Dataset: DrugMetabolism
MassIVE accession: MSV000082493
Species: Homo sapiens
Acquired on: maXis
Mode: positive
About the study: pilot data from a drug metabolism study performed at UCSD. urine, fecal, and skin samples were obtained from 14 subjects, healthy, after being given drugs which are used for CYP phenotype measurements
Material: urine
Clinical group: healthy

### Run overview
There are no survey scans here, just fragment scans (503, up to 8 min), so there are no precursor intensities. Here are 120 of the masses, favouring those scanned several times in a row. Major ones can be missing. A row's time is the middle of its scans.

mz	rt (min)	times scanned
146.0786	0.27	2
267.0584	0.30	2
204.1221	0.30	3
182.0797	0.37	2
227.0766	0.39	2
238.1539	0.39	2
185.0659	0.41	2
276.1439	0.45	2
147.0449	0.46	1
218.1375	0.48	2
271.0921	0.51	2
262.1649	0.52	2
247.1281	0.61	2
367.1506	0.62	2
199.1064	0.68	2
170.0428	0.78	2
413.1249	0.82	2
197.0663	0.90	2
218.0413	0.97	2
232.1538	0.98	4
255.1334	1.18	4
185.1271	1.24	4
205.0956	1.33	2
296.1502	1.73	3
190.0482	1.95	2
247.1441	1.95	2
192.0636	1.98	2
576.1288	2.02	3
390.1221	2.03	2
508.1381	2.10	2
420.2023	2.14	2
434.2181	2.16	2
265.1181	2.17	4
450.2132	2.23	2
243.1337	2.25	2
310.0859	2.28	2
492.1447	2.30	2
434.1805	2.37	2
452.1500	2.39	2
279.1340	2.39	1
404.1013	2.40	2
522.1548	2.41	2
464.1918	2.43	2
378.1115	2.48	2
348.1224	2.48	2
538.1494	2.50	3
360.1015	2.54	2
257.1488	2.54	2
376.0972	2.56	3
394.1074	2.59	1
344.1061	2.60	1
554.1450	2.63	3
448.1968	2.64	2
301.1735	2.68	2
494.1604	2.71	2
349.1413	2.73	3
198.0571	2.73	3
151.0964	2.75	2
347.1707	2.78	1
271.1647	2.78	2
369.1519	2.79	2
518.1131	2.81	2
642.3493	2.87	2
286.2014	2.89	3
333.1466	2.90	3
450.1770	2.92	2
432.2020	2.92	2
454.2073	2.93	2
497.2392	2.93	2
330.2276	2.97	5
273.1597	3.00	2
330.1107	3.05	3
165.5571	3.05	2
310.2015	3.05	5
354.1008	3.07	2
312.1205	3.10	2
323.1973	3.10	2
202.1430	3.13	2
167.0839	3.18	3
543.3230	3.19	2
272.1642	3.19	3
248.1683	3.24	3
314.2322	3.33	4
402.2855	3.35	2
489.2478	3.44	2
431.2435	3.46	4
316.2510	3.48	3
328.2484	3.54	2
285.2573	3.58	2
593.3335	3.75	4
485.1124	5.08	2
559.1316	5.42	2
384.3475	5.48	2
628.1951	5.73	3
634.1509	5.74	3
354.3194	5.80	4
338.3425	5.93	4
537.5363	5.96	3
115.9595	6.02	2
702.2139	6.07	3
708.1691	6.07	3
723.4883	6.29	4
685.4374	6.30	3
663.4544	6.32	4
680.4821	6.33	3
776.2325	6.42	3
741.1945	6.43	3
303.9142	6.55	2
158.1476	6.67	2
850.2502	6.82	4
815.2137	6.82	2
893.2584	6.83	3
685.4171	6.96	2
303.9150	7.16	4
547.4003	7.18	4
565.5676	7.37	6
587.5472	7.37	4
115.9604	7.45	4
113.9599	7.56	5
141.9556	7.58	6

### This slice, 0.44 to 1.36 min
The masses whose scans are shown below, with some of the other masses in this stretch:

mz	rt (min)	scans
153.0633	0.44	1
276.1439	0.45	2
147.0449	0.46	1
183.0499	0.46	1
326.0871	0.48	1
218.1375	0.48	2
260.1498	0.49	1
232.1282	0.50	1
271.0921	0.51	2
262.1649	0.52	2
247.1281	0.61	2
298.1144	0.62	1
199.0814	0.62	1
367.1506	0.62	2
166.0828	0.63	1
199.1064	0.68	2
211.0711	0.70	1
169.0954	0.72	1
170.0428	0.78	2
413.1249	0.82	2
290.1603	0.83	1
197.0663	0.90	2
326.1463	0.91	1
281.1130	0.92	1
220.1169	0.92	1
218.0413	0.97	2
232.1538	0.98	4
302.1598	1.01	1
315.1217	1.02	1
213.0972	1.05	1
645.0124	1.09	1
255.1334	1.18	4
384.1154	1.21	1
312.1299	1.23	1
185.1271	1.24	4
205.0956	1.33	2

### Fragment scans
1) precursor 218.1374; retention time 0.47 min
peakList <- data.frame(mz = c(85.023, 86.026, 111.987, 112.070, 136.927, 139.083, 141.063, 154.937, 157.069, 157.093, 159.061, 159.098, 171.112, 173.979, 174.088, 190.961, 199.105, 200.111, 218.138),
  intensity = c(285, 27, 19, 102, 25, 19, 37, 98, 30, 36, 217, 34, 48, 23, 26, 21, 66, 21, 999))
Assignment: Ion formula probably C10H20NO4+.

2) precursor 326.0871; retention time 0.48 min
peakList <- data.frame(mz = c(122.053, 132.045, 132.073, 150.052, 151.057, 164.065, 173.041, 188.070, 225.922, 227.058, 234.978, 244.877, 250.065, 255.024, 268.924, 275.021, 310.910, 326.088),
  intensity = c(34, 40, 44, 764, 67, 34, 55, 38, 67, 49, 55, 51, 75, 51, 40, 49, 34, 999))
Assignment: Ion formula C14H16NO8+; adduct and structure open. This scan alone may not settle the call.
Fragment ions:
  m/z 326.088 precursor
  m/z 188.070 C11H10NO2+
  m/z 132.045 C8H6NO+

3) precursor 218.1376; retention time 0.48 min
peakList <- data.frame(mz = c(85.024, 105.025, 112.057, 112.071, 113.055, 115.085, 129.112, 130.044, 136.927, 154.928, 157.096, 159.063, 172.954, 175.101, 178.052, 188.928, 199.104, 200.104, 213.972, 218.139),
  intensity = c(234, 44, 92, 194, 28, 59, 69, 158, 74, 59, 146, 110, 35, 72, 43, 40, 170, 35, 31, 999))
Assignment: Ion formula C10H20NO4+; adduct and structure open.

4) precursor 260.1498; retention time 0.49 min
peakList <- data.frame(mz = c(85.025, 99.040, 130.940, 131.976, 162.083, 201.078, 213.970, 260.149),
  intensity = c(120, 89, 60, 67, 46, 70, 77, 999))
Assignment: Ion formula C12H22NO5+; adduct and structure open. This scan alone may not settle the call.

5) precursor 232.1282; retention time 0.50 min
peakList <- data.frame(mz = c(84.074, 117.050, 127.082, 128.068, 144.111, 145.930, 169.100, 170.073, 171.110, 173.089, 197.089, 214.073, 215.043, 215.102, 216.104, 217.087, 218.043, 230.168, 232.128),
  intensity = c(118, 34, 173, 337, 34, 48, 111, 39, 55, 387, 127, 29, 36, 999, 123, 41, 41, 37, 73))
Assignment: Ion formula C9H18N3O4+; adduct and structure open. This scan alone may not settle the call.

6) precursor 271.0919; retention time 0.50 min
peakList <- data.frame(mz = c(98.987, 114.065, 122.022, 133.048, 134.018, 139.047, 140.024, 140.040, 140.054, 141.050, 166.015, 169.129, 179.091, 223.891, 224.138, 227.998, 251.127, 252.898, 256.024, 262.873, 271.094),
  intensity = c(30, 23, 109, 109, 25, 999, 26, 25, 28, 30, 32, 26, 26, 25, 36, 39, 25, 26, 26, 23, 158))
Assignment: Likely formula C11H14N2O6 ([M+H]+, ion C11H15N2O6+). This scan alone may not settle the call.
Ranked candidates for C11H14N2O6 [M+H]+:
  1 Beta-ribofuranosylpyridin-4-one 3-carboxamide, NC(=O)c1cn(C2OC(CO)C(O)C2O)ccc1=O, p=0.13
  NC(=O)c1cccn(C2OC(CO)C(O)C2O)c1=O, p=0.05
  other, p=0.82
Fragment ions:
  m/z 271.094 precursor
  m/z 133.048 C5H9O4+
  m/z 122.022 C6H4NO2+

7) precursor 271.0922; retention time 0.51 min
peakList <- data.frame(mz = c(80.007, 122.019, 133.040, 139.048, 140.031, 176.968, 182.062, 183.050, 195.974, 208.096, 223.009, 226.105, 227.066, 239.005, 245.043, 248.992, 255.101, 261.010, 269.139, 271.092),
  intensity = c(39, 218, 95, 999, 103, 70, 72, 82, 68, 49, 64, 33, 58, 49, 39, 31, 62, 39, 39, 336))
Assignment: Likely formula C11H14N2O6 ([M+H]+, ion C11H15N2O6+). This scan alone may not settle the call.
Ranked candidates for C11H14N2O6 [M+H]+:
  1 Beta-ribofuranosylpyridin-4-one 3-carboxamide, NC(=O)c1cn(C2OC(CO)C(O)C2O)ccc1=O, p=0.13
  NC(=O)c1cccn(C2OC(CO)C(O)C2O)c1=O, p=0.05
  other, p=0.82
Fragment ions:
  m/z 271.092 precursor
  m/z 227.066 C9H11N2O5+
  m/z 139.048 C6H7N2O2+
  m/z 133.040 C7H5N2O+

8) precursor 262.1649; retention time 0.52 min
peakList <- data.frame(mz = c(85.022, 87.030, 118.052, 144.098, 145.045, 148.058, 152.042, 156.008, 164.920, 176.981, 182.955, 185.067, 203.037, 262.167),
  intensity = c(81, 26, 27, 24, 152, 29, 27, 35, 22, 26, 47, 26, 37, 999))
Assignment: Ion formula C12H24NO5+; adduct and structure open. This scan alone may not settle the call.

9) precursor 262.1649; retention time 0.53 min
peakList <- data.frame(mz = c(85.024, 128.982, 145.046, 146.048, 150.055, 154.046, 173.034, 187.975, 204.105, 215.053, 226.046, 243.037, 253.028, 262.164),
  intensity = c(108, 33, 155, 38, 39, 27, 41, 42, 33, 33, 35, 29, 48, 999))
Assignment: Ion formula C12H24NO5+; adduct and structure open. This scan alone may not settle the call.

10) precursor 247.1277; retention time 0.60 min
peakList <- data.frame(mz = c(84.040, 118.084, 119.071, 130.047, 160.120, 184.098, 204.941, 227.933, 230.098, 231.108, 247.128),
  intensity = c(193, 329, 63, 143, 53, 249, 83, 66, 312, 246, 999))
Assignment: Ion formula C10H19N2O5+; adduct and structure open. This scan alone may not settle the call.

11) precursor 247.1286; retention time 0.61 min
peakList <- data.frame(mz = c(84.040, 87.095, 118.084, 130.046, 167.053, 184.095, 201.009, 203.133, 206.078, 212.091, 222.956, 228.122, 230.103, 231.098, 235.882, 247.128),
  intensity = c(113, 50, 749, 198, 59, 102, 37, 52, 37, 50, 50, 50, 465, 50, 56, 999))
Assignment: Likely formula C10H18N2O5 ([M+H]+, ion C10H19N2O5+). Class: Carboxylic acids and derivatives. This scan alone may not settle the call.
Ranked candidates for C10H18N2O5 [M+H]+:
  gamma-glutamylvaline, CC(C)C(NC(=O)CCC(N)C(=O)O)C(=O)O, p=0.31
  2-amino-5-[[(1S)-1-carboxybutyl]amino]-5-oxopentanoic acid, CCCC(NC(=O)CCC(N)C(=O)O)C(=O)O, p=0.13
  other, p=0.56
Fragment ions:
  m/z 247.128 precursor
  m/z 231.098 C9H15N2O5+
  m/z 230.103 C10H16NO5+
  m/z 212.091 C10H14NO4+
  m/z 184.095 C9H14NO3+
  m/z 118.084 C5H12NO2+

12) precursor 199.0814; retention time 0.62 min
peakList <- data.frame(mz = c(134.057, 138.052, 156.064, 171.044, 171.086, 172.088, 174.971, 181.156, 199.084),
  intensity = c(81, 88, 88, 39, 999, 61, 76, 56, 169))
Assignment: Likely formula C7H10N4O3 ([M+H]+, ion C7H11N4O3+). This scan alone may not settle the call.
Fragment ions:
  m/z 199.084 precursor
  m/z 171.086 C6H11N4O2+
  m/z 134.057 C3H8N3O3+

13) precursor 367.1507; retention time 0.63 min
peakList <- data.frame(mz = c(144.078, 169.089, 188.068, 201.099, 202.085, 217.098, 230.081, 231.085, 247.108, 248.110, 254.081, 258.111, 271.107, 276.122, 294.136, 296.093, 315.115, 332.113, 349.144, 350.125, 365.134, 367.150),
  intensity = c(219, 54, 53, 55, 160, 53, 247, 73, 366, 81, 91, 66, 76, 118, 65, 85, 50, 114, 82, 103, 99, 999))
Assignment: Tentatively Tryptophan 2-C-mannoside, NC(Cc1c(C2OC(CO)C(O)C(O)C2O)[nH]c2ccccc12)C(=O)O or a related isomer (C17H22N2O7, [M+H]+).
Ranked candidates for C17H22N2O7 [M+H]+:
  Tryptophan 2-C-mannoside, NC(Cc1c(C2OC(CO)C(O)C(O)C2O)[nH]c2ccccc12)C(=O)O, p=0.34
  other, p=0.66
Fragment ions:
  m/z 367.150 precursor
  m/z 350.125 C17H20NO7+
  m/z 332.113 C17H18NO6+
  m/z 315.115 C13H19N2O7+
  m/z 296.093 C17H14NO4+
  m/z 276.122 C15H18NO4+
  m/z 271.107 C15H15N2O3+
  m/z 258.111 C15H16NO3+
  m/z 254.081 C15H12NO3+
  m/z 247.108 C13H15N2O3+
  m/z 230.081 C13H12NO3+
  m/z 217.098 C12H13N2O2+
  m/z 202.085 C12H12NO2+
  m/z 188.068 C11H10NO2+

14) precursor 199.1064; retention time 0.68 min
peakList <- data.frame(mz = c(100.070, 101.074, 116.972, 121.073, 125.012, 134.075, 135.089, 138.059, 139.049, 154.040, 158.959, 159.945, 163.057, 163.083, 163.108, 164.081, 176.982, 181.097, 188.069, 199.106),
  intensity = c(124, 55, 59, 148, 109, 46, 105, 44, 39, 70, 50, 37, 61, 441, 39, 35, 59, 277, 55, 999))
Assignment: Ion formula C9H15N2O3+; adduct and structure open. This scan alone may not settle the call.

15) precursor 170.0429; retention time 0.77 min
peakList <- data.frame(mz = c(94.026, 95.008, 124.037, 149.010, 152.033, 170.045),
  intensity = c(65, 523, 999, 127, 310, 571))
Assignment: Ion formula C7H8NO4+; adduct and structure open. This scan alone may not settle the call.

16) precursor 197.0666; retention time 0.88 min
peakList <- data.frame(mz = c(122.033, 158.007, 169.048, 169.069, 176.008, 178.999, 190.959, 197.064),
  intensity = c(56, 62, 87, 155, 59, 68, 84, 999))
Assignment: Ion formula probably C7H9N4O3+.

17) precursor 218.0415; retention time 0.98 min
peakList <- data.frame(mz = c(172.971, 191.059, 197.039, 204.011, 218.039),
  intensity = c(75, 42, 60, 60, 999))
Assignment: Ion formula C9H9NNaO4+; adduct and structure open. Another ion of the same compound would help confirm this.

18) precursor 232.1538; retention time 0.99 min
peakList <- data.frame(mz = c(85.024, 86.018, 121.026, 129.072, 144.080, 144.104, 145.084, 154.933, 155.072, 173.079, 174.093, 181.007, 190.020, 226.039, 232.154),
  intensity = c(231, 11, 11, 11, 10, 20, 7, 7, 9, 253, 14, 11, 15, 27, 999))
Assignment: Ion formula C11H22NO4+; adduct and structure open.

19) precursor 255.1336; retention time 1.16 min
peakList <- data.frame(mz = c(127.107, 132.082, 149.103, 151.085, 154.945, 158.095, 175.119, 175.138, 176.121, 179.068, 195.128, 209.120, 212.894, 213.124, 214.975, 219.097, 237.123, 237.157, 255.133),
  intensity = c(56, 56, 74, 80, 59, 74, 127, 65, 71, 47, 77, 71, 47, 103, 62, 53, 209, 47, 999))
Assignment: [M+H]+ of C12H18N2O4; best candidate, uncertain: pyrraline, NC(CCCCn1c(C=O)ccc1CO)C(=O)O. Class: Carboxylic acids and derivatives. This scan alone may not settle the call.
Ranked candidates for C12H18N2O4 [M+H]+:
  pyrraline, NC(CCCCn1c(C=O)ccc1CO)C(=O)O, p=0.62
  other, p=0.38
Fragment ions:
  m/z 255.133 precursor
  m/z 237.123 C12H17N2O3+
  m/z 213.124 C10H17N2O3+
  m/z 179.068 C10H11O3+
  m/z 158.095 C11H12N+
  m/z 151.085 C8H11N2O+
  m/z 132.082 C9H10N+

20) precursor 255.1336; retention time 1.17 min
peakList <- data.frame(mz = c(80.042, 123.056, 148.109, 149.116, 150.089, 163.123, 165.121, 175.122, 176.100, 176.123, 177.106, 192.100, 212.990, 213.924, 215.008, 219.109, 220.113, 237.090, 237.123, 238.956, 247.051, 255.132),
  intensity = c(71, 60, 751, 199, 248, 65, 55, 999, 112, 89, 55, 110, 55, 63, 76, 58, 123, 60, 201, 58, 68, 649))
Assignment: [M+H]+ of C12H18N2O4; best candidate, uncertain: pyrraline, NC(CCCCn1c(C=O)ccc1CO)C(=O)O. Class: Carboxylic acids and derivatives.
Ranked candidates for C12H18N2O4 [M+H]+:
  pyrraline, NC(CCCCn1c(C=O)ccc1CO)C(=O)O, p=0.62
  NCCCCC(C(=O)O)n1c(C=O)ccc1CO (in silico), p=0.03
  other, p=0.35
Fragment ions:
  m/z 255.132 precursor
  m/z 237.123 C12H17N2O3+
  m/z 192.100 C11H14NO2+
  m/z 175.122 C11H15N2+
  m/z 163.123 C10H15N2+
  m/z 123.056 C6H7N2O+

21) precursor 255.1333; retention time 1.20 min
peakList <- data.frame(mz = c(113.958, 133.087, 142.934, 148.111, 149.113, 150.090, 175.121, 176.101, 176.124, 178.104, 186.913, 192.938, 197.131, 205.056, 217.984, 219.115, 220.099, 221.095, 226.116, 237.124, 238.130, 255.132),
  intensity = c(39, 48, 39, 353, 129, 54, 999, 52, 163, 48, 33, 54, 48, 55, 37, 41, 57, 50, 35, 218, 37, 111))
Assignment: Ion formula probably C12H19N2O4+. Another ion of the same compound would help confirm this.
Fragment ions:
  m/z 255.132 precursor
  m/z 237.124 C12H17N2O3+
  m/z 175.121 C11H15N2+
  m/z 150.090 C9H12NO+
  m/z 148.111 C10H14N+

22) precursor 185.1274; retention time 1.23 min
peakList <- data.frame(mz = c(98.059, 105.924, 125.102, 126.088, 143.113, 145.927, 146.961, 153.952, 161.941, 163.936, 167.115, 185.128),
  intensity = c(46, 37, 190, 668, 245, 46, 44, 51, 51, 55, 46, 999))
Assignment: Ion formula C9H17N2O2+; adduct and structure open. This scan alone may not settle the call. Some main peaks are unassigned, so the spectrum may be mixed.

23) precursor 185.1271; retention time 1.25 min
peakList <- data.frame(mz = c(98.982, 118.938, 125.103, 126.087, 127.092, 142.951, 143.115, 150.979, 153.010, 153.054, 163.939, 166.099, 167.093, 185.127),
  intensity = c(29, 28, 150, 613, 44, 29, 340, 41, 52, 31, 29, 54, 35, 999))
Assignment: Ion formula C9H17N2O2+; adduct and structure open. This scan alone may not settle the call. Some main peaks are unassigned, so the spectrum may be mixed.

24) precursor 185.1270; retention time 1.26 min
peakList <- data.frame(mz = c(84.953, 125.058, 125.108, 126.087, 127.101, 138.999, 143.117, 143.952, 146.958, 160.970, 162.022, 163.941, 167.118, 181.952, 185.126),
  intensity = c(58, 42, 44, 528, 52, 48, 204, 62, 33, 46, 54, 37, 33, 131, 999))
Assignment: Ion formula C9H17N2O2+; adduct and structure open. This scan alone may not settle the call.

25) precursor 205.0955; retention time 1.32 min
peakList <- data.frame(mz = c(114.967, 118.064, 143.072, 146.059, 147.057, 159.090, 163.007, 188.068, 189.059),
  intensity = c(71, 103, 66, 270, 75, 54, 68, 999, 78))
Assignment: [M+H]+ of C11H12N2O2, probably Tryptophan, NC(Cc1c[nH]c2ccccc12)C(=O)O. Class: Indoles and derivatives.
Ranked candidates for C11H12N2O2 [M+H]+:
  Tryptophan, NC(Cc1c[nH]c2ccccc12)C(=O)O, p=0.81
  other, p=0.19
Fragment ions:
  m/z 188.068 C11H10NO2+
  m/z 159.090 C10H11N2+ tryptophan immonium
  m/z 146.059 C9H8NO+
  m/z 118.064 C8H8N+

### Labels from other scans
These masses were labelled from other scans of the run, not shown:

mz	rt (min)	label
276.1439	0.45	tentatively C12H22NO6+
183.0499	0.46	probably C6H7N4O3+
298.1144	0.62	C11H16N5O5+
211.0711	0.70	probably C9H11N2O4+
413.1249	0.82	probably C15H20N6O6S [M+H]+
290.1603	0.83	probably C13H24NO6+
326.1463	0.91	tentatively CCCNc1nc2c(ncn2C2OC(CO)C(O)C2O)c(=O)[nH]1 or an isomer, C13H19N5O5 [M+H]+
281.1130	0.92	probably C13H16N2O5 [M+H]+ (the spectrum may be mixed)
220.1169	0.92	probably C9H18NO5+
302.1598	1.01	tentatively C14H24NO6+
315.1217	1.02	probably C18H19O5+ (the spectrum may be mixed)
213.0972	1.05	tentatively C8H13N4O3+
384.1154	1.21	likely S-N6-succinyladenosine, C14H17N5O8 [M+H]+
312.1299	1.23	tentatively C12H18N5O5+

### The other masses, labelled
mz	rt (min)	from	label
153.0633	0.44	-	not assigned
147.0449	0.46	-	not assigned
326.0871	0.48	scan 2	probably C14H16NO8+
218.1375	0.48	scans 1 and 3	tentatively C10H20NO4+
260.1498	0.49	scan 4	probably C12H22NO5+
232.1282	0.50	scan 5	probably C9H18N3O4+
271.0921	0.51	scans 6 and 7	probably C11H14N2O6 [M+H]+
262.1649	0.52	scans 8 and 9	probably C12H24NO5+
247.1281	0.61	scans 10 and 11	probably C10H18N2O5 [M+H]+
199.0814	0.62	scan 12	probably C7H10N4O3 [M+H]+
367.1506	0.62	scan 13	tentatively Tryptophan 2-C-mannoside or an isomer, C17H22N2O7 [M+H]+
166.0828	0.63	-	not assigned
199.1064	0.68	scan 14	probably C9H15N2O3+
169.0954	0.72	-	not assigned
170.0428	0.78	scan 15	probably C7H8NO4+
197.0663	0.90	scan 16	tentatively C7H9N4O3+
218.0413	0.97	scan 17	probably C9H9NNaO4+
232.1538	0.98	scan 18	probably C11H22NO4+
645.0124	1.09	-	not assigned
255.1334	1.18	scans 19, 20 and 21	tentatively pyrraline, C12H18N2O4 [M+H]+
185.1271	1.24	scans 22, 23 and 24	probably C9H17N2O2+ (the spectrum may be mixed)
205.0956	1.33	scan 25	likely Tryptophan, C11H12N2O2 [M+H]+